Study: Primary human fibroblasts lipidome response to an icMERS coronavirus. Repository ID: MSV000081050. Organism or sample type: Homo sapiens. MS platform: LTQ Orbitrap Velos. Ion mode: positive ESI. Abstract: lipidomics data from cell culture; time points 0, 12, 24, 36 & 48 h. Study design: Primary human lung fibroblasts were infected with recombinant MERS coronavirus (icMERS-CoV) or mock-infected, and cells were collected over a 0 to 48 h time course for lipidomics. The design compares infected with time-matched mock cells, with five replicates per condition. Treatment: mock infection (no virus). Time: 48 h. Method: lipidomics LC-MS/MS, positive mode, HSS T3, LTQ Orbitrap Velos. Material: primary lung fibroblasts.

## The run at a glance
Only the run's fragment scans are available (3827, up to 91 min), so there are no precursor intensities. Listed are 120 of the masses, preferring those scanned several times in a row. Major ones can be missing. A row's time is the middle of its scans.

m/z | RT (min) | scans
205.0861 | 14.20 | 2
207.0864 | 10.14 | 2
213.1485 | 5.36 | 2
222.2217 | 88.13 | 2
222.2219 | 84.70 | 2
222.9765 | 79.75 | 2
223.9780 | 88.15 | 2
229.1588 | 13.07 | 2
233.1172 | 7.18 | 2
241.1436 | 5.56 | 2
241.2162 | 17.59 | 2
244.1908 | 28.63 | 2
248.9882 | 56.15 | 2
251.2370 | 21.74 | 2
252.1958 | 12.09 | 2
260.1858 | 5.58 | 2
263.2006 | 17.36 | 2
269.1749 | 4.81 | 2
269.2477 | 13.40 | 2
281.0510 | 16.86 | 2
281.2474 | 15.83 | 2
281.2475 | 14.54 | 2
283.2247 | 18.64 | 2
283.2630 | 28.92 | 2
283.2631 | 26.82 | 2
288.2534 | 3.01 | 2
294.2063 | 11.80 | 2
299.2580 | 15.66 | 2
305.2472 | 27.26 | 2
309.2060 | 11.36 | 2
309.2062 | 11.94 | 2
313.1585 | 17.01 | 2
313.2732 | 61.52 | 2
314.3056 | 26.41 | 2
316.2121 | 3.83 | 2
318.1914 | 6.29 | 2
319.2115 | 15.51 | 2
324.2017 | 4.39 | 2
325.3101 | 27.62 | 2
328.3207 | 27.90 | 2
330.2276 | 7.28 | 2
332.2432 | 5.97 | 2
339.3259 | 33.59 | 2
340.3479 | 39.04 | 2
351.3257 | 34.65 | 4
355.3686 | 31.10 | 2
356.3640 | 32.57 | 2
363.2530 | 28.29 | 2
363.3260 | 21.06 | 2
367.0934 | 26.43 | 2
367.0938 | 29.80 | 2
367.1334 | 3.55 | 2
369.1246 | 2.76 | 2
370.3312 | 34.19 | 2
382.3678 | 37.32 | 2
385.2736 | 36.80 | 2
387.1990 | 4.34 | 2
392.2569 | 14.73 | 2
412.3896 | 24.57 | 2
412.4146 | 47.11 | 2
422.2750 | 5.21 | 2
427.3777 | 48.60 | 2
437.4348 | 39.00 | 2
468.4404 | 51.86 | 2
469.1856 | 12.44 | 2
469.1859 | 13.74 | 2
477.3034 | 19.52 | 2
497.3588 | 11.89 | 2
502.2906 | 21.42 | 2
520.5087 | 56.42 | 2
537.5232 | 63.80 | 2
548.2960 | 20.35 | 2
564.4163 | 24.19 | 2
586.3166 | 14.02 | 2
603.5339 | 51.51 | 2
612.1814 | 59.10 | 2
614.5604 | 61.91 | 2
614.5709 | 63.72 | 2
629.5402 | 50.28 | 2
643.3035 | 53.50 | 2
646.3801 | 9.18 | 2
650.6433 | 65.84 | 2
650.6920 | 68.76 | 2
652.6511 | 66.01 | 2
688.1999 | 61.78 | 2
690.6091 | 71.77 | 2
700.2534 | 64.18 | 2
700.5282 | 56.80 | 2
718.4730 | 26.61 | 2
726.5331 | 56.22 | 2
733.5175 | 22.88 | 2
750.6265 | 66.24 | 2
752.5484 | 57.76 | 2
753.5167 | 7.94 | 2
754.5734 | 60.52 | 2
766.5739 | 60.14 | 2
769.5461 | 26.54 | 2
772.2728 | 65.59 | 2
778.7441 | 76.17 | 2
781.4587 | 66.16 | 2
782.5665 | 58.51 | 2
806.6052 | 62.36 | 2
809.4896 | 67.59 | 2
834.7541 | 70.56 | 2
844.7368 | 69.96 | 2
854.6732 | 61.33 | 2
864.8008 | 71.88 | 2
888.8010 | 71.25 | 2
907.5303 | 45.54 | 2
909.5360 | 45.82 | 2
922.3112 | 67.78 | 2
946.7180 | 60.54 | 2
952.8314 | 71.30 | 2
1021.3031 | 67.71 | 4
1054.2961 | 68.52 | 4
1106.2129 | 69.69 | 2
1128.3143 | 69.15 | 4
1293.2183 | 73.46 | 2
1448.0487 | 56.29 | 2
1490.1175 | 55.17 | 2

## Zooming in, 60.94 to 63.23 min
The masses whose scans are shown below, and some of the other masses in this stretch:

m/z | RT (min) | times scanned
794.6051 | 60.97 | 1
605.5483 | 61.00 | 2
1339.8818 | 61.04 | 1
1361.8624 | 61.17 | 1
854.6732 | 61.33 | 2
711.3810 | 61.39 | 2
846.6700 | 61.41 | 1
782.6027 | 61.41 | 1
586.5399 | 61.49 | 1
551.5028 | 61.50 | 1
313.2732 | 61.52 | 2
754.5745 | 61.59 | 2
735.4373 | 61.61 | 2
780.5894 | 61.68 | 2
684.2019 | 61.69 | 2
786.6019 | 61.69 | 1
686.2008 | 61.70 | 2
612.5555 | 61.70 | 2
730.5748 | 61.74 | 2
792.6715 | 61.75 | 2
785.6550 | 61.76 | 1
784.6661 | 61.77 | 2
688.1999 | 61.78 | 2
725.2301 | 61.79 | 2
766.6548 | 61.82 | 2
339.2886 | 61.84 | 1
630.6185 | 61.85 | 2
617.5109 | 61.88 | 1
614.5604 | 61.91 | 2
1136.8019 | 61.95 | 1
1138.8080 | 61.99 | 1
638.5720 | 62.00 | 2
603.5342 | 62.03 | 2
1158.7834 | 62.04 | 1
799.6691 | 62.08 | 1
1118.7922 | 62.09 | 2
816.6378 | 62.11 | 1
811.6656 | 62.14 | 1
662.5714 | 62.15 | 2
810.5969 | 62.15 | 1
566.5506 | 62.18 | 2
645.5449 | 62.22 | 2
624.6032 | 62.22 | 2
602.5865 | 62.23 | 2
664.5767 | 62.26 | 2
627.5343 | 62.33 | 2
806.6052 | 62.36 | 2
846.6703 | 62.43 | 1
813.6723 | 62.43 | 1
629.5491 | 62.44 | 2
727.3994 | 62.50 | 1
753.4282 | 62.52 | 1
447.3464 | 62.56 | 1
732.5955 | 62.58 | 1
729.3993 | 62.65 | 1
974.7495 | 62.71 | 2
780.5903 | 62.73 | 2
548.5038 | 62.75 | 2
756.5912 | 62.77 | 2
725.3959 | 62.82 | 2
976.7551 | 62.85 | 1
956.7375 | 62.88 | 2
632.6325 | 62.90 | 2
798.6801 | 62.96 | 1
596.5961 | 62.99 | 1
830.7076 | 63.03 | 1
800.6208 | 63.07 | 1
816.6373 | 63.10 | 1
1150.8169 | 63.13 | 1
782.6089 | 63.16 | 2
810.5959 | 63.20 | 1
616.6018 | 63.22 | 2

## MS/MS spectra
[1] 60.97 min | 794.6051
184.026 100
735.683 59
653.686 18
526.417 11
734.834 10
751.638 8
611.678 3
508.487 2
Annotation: Ion formula probably C46H85NO7P+. Much of the strong signal is not assigned to this ion.

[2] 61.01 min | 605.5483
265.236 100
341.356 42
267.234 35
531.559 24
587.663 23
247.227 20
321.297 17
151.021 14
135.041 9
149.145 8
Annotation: Ion formula C39H73O4+; adduct and structure open. This scan alone may not settle the call.

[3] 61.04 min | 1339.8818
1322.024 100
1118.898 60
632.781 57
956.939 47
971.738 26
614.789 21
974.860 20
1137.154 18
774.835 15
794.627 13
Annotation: Ion formula probably C68H127N2O23+. Another ion of the same compound would help confirm this. Much of the strong signal is not assigned to this ion.

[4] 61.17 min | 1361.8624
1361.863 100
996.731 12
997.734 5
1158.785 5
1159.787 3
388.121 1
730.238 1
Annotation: Likely formula C68H126N2O23 ([M+Na]+, ion C68H126N2NaO23+).
Peaks: 388.121 C14H23NNaO10+ | 1158.785 C60H113NNaO18+ | 1361.863 precursor
Ranked candidates for C68H126N2O23 [M+Na]+: Gb4Cer d18:1/24:0, CCCCCCCCCCCCCC=CC(O)C(COC1OC(CO)C(OC2OC(CO)C(OC3OC(CO)C(O)C(OC4OC(CO)C(O)C(O)C4NC(C)=O)C3O)C(O)C2O)C(O)C1O)NC(=O)CCCCCCCCCCCCCCCCCCCCCCC, p=0.12 | none of these, p=0.88

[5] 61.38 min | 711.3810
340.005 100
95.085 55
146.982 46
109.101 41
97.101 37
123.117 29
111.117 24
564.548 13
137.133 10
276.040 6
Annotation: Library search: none. Formula: undetermined. Fragments with one fitting formula: 137.133 C10H17+, 123.117 C9H15+, 111.117 C8H15+, 109.101 C8H13+, 97.101 C7H13+, 95.085 C7H11+.

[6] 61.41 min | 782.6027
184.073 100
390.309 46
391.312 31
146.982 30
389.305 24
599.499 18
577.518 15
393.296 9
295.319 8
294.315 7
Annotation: Ion formula probably C45H85NO7P+. This scan alone may not settle the call.
Peaks: 184.073 C5H15NO4P+ | 294.315 C20H40N+ | 389.305 C25H41O3+ | 577.518 C37H69O4+

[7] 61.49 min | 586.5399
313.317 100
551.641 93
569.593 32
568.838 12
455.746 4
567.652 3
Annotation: Ion formula probably C35H72NO5+. Much of the strong signal is not assigned to this ion.

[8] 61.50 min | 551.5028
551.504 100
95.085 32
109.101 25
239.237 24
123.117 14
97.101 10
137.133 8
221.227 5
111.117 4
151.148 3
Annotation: Ion formula C35H67O4+; adduct and structure open. Likely class: Glycerolipids.
Peaks: 95.085 C7H11+ | 97.101 C7H13+ | 109.101 C8H13+ | 111.117 C8H15+ | 123.117 C9H15+ | 137.133 C10H17+ | 151.148 C11H19+ | 221.227 C16H29+ | 239.237 C16H31O+ | 551.504 precursor

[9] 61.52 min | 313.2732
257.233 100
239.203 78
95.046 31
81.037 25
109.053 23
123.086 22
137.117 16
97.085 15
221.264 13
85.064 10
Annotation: Ion formula probably C19H37O3+. This scan alone may not settle the call. Much of the strong signal is not assigned to this ion.

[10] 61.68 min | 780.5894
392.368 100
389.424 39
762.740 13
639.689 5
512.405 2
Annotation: Ion formula probably C45H83NO7P+.

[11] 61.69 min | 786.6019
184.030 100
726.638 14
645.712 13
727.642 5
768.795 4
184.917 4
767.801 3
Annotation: Ion formula probably C44H85NO8P+.

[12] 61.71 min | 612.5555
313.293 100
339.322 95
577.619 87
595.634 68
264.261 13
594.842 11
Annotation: Ion formula C37H74NO5+; adduct and structure open. This scan alone may not settle the call. Much of the strong signal is not assigned to this ion.

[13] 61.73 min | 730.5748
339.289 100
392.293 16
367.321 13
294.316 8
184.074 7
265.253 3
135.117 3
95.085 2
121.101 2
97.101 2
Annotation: Ion formula C41H81NO7P+; adduct and structure open.
Peaks: 184.074 C5H15NO4P+ | 294.316 C20H40N+ | 339.289 C21H39O3+ | 367.321 C23H43O3+ | 392.293 C20H43NO4P+

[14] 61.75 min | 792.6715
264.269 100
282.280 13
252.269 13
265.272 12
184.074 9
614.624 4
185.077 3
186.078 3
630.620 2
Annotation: Tentatively the lipid HexCer 42:2;O2 (C48H91NO8, [M+H-H2O]+).
Peaks: 252.269 C17H34N+ | 264.269 C18H34N+ | 282.280 C18H36NO+ | 614.624 C42H80NO+ (C6H10O6 lost)

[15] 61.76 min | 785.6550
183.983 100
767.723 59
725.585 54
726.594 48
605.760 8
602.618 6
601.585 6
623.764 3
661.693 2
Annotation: Ion formula probably C45H90N2O6P+. This scan alone may not settle the call. Much of the strong signal is not assigned to this ion.

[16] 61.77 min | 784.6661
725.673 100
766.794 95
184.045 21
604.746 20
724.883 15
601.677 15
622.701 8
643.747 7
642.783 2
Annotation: Ion formula C46H90NO8+; adduct and structure open. This scan alone may not settle the call. Much of the strong signal is not assigned to this ion.

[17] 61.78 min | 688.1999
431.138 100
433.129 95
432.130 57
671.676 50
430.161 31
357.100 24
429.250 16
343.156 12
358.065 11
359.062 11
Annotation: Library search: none. Formula candidates: C29H39NO16P+ 0.10.

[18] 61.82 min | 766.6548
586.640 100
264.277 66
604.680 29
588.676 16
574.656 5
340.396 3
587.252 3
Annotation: Ion formula C46H88NO7+; adduct and structure open. This scan alone may not settle the call.

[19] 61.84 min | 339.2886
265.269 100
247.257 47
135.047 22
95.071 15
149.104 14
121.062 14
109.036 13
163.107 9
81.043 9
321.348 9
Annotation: Ion formula C21H39O3+; adduct and structure open. This scan alone may not settle the call. Much of the strong signal is not assigned to this ion.

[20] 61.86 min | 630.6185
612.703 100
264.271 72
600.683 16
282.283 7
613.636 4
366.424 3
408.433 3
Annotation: Ion formula probably C42H80NO2+. Much of the strong signal is not assigned to this ion.

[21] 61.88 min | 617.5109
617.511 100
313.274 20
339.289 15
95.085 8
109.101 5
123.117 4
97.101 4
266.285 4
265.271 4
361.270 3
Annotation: Ion formula probably C37H70NaO5+.
Peaks: 95.085 C7H11+ | 97.101 C7H13+ | 109.101 C8H13+ | 123.117 C9H15+ | 313.274 C19H37O3+ | 339.289 C21H39O3+ | 361.270 C21H38NaO3+ | 617.511 precursor

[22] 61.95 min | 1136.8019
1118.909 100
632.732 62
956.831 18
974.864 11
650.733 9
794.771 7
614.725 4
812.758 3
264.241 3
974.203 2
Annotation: Ion formula probably C60H114NO18+. Another ion of the same compound would help confirm this. Much of the strong signal is not assigned to this ion.

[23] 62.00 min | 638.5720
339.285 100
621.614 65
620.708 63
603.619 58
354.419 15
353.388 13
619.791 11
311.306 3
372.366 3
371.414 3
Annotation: Ion formula probably C39H76NO5+. Much of the strong signal is not assigned to this ion.

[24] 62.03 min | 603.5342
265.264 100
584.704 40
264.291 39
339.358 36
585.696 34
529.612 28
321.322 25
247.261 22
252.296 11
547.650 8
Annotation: Ion formula probably C39H71O4+. Much of the strong signal is not assigned to this ion.

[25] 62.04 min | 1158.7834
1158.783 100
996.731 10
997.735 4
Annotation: [M+Na]+ of C60H113NO18; a weak lead is CCCCCCCCCCCCCC=CC(O)C(COC1OC(CO)C(O)C(OC2OC(CO)C(O)C(O)C2O)C1OC1OC(CO)C(O)C(O)C1O)NC(=O)CCCCCCCCCCCCCCCCCCCCCCC or something close to it.
Peaks: 996.731 C54H103NNaO13+ (C6H10O5 lost) | 1158.783 precursor
Ranked candidates for C60H113NO18 [M+Na]+: CCCCCCCCCCCCCC=CC(O)C(COC1OC(CO)C(O)C(OC2OC(CO)C(O)C(O)C2O)C1OC1OC(CO)C(O)C(O)C1O)NC(=O)CCCCCCCCCCCCCCCCCCCCCCC, p=0.33 | CCCCCCCCCCCCCC=CC(O)C(COC1OC(COC2OC(CO)C(OC3OC(CO)C(O)C(O)C3O)C(O)C2O)C(O)C(O)C1O)NC(=O)CCCCCCCCCCCCCCCCCCCCCCC, p=0.09 | CCCCCCCCCCCCCC=CC(O)C(COC1OC(CO)C(OC2OC(CO)C(OC3OC(CO)C(O)C(O)C3O)C(O)C2O)C(O)C1O)NC(=O)CCCCCCCCCCCCCCCCCCCCCCC, p=0.07 | iGb3Cer d18:1/24:0, CCCCCCCCCCCCCC=CC(O)C(COC1OC(CO)C(OC2OC(CO)C(O)C(OC3OC(CO)C(O)C(O)C3O)C2O)C(O)C1O)NC(=O)CCCCCCCCCCCCCCCCCCCCCCC, p=0.05 | none of these, p=0.46

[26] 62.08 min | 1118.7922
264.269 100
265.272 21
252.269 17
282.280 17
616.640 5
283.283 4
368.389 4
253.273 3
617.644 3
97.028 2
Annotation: [M+H-H2O]+ of C60H113NO18; a weak lead is CCCCCCCCCCCCCC=CC(O)C(COC1OC(CO)C(OC2OC(CO)C(OC3OC(CO)C(O)C(O)C3O)C(O)C2O)C(O)C1O)NC(=O)CCCCCCCCCCCCCCCCCCCCCCC or something close to it.
Peaks: 252.269 C17H34N+ | 264.269 C18H34N+ | 282.280 C18H36NO+ | 616.640 C42H82NO+
Ranked candidates for C60H113NO18 [M+H-H2O]+: CCCCCCCCCCCCCC=CC(O)C(COC1OC(CO)C(OC2OC(CO)C(OC3OC(CO)C(O)C(O)C3O)C(O)C2O)C(O)C1O)NC(=O)CCCCCCCCCCCCCCCCCCCCCCC, p=0.25 | CCCCCCCCCCCCCC=CC(O)C(COC1OC(CO)C(O)C(OC2OC(CO)C(O)C(O)C2O)C1OC1OC(CO)C(O)C(O)C1O)NC(=O)CCCCCCCCCCCCCCCCCCCCCCC, p=0.07 | CCCCCCCCCCCCCC=CC(O)C(COC1OC(COC2OC(CO)C(OC3OC(CO)C(O)C(O)C3O)C(O)C2O)C(O)C(O)C1O)NC(=O)CCCCCCCCCCCCCCCCCCCCCCC, p=0.06 | iGb3Cer d18:1/24:0, CCCCCCCCCCCCCC=CC(O)C(COC1OC(CO)C(OC2OC(CO)C(O)C(OC3OC(CO)C(O)C(O)C3O)C2O)C(O)C1O)NC(=O)CCCCCCCCCCCCCCCCCCCCCCC, p=0.06 | none of these, p=0.56

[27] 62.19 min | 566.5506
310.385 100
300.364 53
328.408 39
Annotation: Ion formula probably C36H72NO3+. Much of the strong signal is not assigned to this ion.

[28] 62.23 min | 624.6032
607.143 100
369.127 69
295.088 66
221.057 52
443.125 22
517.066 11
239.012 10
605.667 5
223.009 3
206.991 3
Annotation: Reads as siloxane background ion. This scan alone may not settle the call.

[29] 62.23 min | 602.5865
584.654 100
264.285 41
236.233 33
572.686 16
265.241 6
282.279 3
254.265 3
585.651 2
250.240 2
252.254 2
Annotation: Ion formula C40H76NO2+; adduct and structure open. This scan alone may not settle the call. Much of the strong signal is not assigned to this ion.

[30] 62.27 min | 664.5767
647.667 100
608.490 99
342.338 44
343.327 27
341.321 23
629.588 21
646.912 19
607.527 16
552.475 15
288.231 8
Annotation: Ion formula probably C41H76NO5+. The selected precursor is its M+2 isotope peak.

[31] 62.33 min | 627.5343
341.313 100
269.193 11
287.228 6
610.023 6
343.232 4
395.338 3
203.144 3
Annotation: Ion formula C41H71O4+; adduct and structure open. This scan alone may not settle the call. Much of the strong signal is not assigned to this ion.

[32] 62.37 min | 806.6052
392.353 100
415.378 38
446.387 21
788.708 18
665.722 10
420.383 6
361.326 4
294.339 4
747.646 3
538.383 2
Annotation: Ion formula C47H85NO7P+; adduct and structure open. This scan alone may not settle the call.
Peaks: 392.353 C25H46NO2+ | 415.378 C25H51O4+ | 420.383 C27H50NO2+

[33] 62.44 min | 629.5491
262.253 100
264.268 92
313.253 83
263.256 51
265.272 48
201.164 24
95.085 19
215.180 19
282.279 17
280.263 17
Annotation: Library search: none. Formula: undetermined. Fragments with one fitting formula: 95.085 C7H11+.

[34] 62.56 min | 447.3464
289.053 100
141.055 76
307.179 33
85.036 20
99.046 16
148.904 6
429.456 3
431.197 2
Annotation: Ion formula probably C28H47O4+. Much of the strong signal is not assigned to this ion.

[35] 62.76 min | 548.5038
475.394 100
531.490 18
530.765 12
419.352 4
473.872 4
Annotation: Ion formula probably C35H66NO3+. This scan alone may not settle the call. Much of the strong signal is not assigned to this ion.

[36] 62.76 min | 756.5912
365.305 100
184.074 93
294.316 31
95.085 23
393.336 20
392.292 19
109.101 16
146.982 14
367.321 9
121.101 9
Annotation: Ion formula C43H83NO7P+; adduct and structure open. Likely class: Glycerophospholipids.
Peaks: 95.085 C7H11+ | 109.101 C8H13+ | 121.101 C9H13+ | 184.074 C5H15NO4P+ | 294.316 C20H40N+ | 365.305 C23H41O3+ | 367.321 C23H43O3+ | 392.292 C20H43NO4P+ | 393.336 C25H45O3+

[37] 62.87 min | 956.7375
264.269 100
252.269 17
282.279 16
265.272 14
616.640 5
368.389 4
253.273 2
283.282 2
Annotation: Tentatively the lipid Hex2Cer 42:1;O2 (C54H103NO13, [M+H-H2O]+).
Peaks: 252.269 C17H34N+ | 264.269 C18H34N+ | 282.279 C18H36NO+ | 616.640 C42H82NO+

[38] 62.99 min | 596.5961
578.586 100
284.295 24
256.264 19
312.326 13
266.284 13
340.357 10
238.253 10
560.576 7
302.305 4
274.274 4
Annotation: Likely the lipid Cer 38:0;O2 (C38H77NO3, [M+H]+).
Peaks: 238.253 C16H32N+ | 256.264 C16H34NO+ | 266.284 C18H36N+ | 284.295 C18H38NO+ | 302.305 C18H40NO2+ | 312.326 C20H42NO+ | 340.357 C22H46NO+ | 560.576 C38H74NO+ (2 H2O lost) | 578.586 C38H76NO2+ (H2O lost)

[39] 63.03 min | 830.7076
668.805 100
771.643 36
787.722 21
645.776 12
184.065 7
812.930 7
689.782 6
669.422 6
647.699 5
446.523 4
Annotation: Ion formula probably C47H97N3O6P+. Another ion of the same compound would help confirm this. Much of the strong signal is not assigned to this ion.

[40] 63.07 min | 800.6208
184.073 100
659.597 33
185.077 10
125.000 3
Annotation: Ion formula C45H87NO8P+; adduct and structure open.
Peaks: 184.073 C5H15NO4P+ | 659.597 C43H79O4+ (C2H8NO4P lost)

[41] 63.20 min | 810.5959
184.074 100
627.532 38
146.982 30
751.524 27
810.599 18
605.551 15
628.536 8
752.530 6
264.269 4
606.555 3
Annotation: Ion formula C44H86NNaO8P+; adduct and structure open. Likely class: Glycerophospholipids.
Peaks: 146.982 C2H5NaO4P+ | 605.551 C39H73O4+ | 751.524 C41H77NaO8P+ (C3H9N lost) | 810.599 precursor

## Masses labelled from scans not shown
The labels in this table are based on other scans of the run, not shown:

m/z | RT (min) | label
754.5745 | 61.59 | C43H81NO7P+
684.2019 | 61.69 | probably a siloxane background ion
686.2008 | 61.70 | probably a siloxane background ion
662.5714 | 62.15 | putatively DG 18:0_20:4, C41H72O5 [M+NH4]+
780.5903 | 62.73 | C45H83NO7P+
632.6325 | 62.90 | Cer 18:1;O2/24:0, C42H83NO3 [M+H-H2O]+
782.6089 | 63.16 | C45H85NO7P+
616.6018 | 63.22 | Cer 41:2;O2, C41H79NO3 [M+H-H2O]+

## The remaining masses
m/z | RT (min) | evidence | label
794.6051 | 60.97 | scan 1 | tentatively C46H85NO7P+ (the spectrum may be mixed)
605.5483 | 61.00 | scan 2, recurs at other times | probably C39H73O4+ (perhaps background, or a peak's tail)
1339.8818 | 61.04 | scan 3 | tentatively C68H127N2O23+ (the spectrum may be mixed)
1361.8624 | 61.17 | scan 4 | probably C68H126N2O23 [M+Na]+
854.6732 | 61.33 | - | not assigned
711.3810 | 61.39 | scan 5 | not assigned
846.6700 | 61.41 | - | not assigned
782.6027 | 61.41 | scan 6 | tentatively C45H85NO7P+
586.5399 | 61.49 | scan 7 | tentatively C35H72NO5+ (the spectrum may be mixed)
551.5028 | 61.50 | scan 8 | C35H67O4+
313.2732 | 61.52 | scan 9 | tentatively C19H37O3+ (the spectrum may be mixed)
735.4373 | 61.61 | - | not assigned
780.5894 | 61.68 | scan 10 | tentatively C45H83NO7P+
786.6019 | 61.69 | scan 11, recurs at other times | tentatively C44H85NO8P+ (perhaps background, or a peak's tail)
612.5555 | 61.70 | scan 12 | probably C37H74NO5+ (the spectrum may be mixed)
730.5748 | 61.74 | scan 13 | C41H81NO7P+
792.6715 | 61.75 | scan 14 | tentatively HexCer 42:2;O2, C48H91NO8 [M+H-H2O]+
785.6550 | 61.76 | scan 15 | tentatively C45H90N2O6P+ (the spectrum may be mixed)
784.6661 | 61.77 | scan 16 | probably C46H90NO8+ (the spectrum may be mixed)
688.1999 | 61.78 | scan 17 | not assigned
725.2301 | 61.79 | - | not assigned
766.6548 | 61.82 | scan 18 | probably C46H88NO7+
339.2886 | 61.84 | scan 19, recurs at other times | probably C21H39O3+ (the spectrum may be mixed) (perhaps background, or a peak's tail)
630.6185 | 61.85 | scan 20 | tentatively C42H80NO2+ (the spectrum may be mixed)
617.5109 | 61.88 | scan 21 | tentatively C37H70NaO5+
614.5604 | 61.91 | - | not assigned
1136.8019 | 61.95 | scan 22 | tentatively C60H114NO18+ (the spectrum may be mixed)
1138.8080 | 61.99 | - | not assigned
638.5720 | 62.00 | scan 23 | tentatively C39H76NO5+ (the spectrum may be mixed)
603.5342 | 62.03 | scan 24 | tentatively C39H71O4+ (the spectrum may be mixed)
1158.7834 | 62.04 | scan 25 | tentatively CCCCCCCCCCCCCC=CC(O)C(COC1OC(CO)C(O)C(OC2OC(CO)C(O)C(O)C2O)C1OC1OC(CO)C(O)C(O)C1O)NC(=O)CCCCCCCCCCCCCCCCCCCCCCC or an isomer, C60H113NO18 [M+Na]+
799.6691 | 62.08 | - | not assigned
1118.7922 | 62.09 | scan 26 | tentatively CCCCCCCCCCCCCC=CC(O)C(COC1OC(CO)C(OC2OC(CO)C(OC3OC(CO)C(O)C(O)C3O)C(O)C2O)C(O)C1O)NC(=O)CCCCCCCCCCCCCCCCCCCCCCC or an isomer, C60H113NO18 [M+H-H2O]+
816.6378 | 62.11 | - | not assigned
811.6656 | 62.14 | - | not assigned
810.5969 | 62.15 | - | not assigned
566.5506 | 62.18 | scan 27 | tentatively C36H72NO3+ (the spectrum may be mixed)
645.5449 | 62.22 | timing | probably [M+H]+ of the molecule that gives 662.5714 (putatively DG 18:0_20:4)
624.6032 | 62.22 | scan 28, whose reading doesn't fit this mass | not assigned
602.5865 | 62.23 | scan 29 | probably C40H76NO2+ (the spectrum may be mixed)
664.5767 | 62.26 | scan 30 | perhaps an isotope peak of C41H76NO5+
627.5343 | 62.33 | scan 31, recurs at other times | probably C41H71O4+ (the spectrum may be mixed) (perhaps background, or a peak's tail)
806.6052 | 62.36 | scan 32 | probably C47H85NO7P+
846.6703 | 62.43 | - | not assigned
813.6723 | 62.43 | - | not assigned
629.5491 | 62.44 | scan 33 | not assigned
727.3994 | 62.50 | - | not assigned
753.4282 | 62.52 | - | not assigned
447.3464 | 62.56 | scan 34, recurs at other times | tentatively C28H47O4+ (the spectrum may be mixed) (perhaps background, or a peak's tail)
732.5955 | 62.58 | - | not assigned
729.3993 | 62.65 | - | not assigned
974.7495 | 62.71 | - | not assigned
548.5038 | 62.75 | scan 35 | tentatively C35H66NO3+ (the spectrum may be mixed)
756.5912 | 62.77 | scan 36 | C43H83NO7P+
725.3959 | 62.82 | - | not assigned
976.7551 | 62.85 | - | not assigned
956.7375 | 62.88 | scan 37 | tentatively Hex2Cer 42:1;O2, C54H103NO13 [M+H-H2O]+
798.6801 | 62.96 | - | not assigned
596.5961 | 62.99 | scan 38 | likely Cer 38:0;O2, C38H77NO3 [M+H]+
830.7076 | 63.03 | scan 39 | tentatively C47H97N3O6P+ (the spectrum may be mixed)
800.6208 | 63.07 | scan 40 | C45H87NO8P+
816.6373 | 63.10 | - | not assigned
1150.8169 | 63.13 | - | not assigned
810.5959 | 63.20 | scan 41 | C44H86NNaO8P+

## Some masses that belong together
- At 62.15 min, 2 masses probably come from one molecule, putatively DG 18:0_20:4 (C41H72O5): 662.5714 [M+NH4]+ and 645.5449 [M+H]+.